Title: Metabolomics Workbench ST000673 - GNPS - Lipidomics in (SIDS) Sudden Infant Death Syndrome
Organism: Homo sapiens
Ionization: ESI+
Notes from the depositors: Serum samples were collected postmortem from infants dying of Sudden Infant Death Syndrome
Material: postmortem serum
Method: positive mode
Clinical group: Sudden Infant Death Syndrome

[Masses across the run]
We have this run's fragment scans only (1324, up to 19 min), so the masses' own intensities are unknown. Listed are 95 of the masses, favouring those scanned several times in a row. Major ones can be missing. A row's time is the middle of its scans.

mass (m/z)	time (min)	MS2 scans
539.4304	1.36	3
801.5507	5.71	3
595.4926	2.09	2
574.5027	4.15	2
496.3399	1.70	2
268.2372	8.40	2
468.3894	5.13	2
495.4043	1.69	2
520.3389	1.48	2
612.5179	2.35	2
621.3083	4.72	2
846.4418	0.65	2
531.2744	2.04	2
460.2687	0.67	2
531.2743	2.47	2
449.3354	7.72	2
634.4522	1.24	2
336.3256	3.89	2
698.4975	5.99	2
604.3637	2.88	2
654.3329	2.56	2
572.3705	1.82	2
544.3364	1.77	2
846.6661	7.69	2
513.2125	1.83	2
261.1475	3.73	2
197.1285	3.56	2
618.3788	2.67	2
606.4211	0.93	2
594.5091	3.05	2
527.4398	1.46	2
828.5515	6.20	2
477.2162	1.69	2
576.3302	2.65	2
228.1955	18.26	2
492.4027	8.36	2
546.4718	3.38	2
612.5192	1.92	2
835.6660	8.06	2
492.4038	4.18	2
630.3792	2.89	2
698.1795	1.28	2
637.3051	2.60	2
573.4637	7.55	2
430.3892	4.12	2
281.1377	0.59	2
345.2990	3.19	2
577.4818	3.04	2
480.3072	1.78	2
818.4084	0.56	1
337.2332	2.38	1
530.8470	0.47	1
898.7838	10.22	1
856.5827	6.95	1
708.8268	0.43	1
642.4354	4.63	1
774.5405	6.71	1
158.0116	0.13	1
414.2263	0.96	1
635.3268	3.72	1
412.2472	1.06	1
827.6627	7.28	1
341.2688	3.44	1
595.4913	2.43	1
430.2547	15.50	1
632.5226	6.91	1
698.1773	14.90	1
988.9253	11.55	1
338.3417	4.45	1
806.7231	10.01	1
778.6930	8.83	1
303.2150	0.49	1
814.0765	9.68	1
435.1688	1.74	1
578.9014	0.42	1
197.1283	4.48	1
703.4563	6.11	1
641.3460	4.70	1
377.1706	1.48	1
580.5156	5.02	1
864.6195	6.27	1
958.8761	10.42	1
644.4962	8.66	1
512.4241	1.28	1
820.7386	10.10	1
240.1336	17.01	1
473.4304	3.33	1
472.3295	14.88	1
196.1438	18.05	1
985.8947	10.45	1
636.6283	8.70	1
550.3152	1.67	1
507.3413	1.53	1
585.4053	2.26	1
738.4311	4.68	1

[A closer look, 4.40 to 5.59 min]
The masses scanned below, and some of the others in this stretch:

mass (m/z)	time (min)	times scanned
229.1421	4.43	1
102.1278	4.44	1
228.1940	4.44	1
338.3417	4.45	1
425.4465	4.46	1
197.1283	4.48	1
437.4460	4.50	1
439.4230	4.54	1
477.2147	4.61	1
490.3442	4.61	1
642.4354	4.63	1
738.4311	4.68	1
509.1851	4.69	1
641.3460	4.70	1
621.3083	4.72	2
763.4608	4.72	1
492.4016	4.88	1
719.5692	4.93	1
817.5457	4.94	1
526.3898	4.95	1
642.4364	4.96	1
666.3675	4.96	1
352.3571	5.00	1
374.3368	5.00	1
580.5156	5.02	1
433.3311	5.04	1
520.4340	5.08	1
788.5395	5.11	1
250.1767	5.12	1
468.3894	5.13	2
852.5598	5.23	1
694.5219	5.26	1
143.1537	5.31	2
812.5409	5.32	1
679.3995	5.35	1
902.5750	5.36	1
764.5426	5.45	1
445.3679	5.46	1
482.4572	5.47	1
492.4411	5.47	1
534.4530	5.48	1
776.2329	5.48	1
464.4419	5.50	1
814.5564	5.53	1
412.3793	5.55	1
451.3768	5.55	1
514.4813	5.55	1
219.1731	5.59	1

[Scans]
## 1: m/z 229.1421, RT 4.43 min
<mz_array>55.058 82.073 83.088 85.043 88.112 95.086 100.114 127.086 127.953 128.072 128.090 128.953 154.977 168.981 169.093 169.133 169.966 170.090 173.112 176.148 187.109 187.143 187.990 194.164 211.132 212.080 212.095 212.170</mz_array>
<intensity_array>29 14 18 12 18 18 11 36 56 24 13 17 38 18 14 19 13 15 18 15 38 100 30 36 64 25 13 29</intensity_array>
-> Ion formula probably C12H21O4+. The call may need more than this one scan.

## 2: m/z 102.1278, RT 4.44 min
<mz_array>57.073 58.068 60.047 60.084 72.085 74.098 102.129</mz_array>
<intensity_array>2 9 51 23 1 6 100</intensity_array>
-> Ion formula probably C6H16N+.

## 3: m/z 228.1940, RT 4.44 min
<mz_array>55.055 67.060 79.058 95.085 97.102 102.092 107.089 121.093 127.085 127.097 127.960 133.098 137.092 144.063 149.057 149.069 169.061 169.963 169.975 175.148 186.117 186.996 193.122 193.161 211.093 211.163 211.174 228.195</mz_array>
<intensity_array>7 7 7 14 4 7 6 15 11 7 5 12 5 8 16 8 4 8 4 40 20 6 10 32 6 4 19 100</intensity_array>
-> Ion formula C13H26NO2+; adduct and structure open. A better scan would help confirm this.

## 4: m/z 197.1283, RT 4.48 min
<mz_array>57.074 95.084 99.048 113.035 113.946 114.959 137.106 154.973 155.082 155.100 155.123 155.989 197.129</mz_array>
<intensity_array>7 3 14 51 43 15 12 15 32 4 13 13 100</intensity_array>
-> Likely formula C10H16N2O2 ([M+H]+, ion C10H17N2O2+).

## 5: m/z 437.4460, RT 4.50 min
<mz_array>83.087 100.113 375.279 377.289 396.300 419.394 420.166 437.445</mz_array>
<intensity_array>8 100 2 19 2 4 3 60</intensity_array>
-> Likely formula C28H56N2O ([M+H]+, ion C28H57N2O+).
Assigned peaks:
437.445 C28H57N2O+ (precursor)
100.113 C6H14N+

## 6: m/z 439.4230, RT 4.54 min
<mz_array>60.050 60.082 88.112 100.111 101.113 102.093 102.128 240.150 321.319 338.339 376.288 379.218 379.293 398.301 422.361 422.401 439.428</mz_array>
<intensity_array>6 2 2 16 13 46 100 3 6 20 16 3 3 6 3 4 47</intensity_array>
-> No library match. No confident formula. By mass alone: 102.128 C6H16N+, 100.111 C6H14N+.

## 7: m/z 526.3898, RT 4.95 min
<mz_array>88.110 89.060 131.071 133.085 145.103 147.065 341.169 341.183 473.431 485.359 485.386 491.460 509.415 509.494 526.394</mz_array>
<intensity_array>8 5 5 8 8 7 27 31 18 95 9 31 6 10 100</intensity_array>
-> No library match. No confident formula. By mass alone: 131.071 C6H11O3+, 89.060 C4H9O2+.

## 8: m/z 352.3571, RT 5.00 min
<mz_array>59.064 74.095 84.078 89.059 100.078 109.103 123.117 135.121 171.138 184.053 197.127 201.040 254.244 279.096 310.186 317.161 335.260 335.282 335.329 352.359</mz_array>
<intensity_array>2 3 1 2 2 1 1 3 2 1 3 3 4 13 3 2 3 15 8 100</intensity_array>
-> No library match. No confident formula. By mass alone: 123.117 C9H15+, 89.059 C4H9O2+.

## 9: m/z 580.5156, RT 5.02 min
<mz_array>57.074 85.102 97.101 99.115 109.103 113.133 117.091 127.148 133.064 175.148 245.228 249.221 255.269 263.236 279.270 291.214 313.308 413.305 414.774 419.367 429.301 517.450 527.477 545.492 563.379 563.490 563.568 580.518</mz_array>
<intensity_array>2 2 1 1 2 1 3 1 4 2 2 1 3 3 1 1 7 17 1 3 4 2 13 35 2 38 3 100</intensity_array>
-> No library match. No confident formula. Neutral losses: NH3 to 563.490. By mass alone: 85.102 C6H13+.

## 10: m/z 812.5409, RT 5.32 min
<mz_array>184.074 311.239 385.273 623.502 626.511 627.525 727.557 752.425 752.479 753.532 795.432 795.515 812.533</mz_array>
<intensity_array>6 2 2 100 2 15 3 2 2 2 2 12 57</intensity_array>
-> Lipid: PG 38:6 (C44H75O10P, [M+NH4]+).
Assigned peaks:
795.515 C44H76O10P+ (NH3 lost)

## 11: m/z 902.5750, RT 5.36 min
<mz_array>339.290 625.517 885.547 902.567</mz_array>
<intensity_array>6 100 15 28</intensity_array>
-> Level 3: PI 38:5 | C47H81O13P | [M+NH4]+. Sum composition; the individual chains are not resolved.
Assigned peaks:
902.567 C47H85NO13P+ (precursor)
885.547 C47H82O13P+ (NH3 lost)
339.290 C21H39O3+

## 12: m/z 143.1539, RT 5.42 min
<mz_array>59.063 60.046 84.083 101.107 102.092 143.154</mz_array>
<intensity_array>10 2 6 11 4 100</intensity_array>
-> Likely formula C8H18N2 ([M+H]+, ion C8H19N2+).

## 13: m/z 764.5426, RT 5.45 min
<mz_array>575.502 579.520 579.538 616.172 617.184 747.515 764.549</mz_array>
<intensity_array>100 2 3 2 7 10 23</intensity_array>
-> PG 34:2, C40H75O10P, [M+NH4]+; phosphatidylglycerol (or its isomer BMP) by its class-specific fragments.
Assigned peaks:
764.549 C40H79NO10P+ (precursor)
747.515 C40H76O10P+ (NH3 lost)
575.502 C37H67O4+

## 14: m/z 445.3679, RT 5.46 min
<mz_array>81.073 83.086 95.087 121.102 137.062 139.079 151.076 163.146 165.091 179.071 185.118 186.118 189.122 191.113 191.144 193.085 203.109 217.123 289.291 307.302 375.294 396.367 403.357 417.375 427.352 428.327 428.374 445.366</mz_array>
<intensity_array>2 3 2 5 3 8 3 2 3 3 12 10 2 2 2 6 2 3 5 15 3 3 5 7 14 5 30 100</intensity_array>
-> Ion formula probably C29H49O3+. A better scan would help confirm this.
Assigned peaks:
445.366 C29H49O3+ (precursor)
417.375 C28H49O2+ (CO lost)
403.357 C27H47O2+ (C2H2O lost)
307.302 C21H39O+
289.291 C21H37+
217.123 C14H17O2+
193.085 C11H13O3+
191.144 C13H19O+
185.118 C10H17O3+
179.071 C10H11O3+
165.091 C10H13O2+
151.076 C9H11O2+
121.102 C9H13+
83.086 C6H11+

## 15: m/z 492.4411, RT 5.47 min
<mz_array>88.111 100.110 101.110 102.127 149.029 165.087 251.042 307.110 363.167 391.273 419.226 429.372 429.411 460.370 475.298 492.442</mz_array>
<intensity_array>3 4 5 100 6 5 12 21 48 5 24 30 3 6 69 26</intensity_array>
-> Ion formula probably C31H58NO3+.

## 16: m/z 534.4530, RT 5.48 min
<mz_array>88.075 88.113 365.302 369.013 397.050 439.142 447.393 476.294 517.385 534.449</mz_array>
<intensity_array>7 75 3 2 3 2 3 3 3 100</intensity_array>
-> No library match. Formula candidates: C33H60NO4+, score 0.40. By mass alone: 88.113 C5H14N+, 88.075 C4H10NO+.

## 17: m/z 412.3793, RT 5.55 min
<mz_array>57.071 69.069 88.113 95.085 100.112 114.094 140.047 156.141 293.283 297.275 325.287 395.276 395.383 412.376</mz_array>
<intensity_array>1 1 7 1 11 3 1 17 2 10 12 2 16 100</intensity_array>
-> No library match. No confident formula. By mass alone: 100.112 C6H14N+, 95.085 C7H11+, 88.113 C5H14N+.

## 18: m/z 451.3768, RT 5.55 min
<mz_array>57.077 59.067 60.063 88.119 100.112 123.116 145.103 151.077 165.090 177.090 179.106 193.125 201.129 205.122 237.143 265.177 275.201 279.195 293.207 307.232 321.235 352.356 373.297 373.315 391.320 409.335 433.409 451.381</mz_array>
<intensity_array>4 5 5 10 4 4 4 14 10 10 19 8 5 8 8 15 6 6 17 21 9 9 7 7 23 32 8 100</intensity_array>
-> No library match. No confident formula. By mass alone: 123.116 C9H15+, 100.112 C6H14N+.

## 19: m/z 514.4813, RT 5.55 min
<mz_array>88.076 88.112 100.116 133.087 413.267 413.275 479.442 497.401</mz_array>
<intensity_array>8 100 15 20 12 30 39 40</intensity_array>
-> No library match. No confident formula. By mass alone: 88.112 C5H14N+, 88.076 C4H10NO+.

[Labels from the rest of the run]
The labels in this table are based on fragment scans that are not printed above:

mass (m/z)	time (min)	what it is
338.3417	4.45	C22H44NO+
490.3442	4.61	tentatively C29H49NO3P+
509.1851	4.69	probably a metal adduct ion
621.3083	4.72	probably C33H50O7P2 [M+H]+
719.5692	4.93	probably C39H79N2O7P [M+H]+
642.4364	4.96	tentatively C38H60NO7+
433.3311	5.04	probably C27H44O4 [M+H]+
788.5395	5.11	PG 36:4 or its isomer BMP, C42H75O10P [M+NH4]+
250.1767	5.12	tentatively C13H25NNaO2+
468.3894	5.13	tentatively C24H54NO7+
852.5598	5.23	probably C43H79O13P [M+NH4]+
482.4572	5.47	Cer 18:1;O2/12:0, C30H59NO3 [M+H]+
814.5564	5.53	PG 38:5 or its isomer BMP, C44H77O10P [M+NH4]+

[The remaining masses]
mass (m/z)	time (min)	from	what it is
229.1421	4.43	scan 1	tentatively C12H21O4+
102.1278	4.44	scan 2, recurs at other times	tentatively C6H16N+ (perhaps background, or a peak's tail)
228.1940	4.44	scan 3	probably C13H26NO2+
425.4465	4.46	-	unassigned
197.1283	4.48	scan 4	probably C10H16N2O2 [M+H]+
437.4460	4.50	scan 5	probably C28H56N2O [M+H]+
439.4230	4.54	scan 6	unassigned
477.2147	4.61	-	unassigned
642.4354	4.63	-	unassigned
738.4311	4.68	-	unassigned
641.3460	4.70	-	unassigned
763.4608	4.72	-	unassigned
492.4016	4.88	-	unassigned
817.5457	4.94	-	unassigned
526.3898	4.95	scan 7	unassigned
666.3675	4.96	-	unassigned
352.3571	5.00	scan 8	unassigned
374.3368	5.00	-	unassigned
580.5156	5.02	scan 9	unassigned
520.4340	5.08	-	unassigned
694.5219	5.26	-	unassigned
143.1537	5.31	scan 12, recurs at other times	probably C8H18N2 [M+H]+ (perhaps background, or a peak's tail)
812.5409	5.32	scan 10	PG 38:6 or its isomer BMP, C44H75O10P [M+NH4]+
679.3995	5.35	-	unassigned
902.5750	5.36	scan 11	PI 38:5, C47H81O13P [M+NH4]+
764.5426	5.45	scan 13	PG 34:2 or its isomer BMP, C40H75O10P [M+NH4]+
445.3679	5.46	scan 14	tentatively C29H49O3+
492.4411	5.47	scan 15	tentatively C31H58NO3+
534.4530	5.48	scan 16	unassigned
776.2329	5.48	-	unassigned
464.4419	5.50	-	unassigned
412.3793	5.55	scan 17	unassigned
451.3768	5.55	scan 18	unassigned
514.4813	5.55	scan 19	unassigned
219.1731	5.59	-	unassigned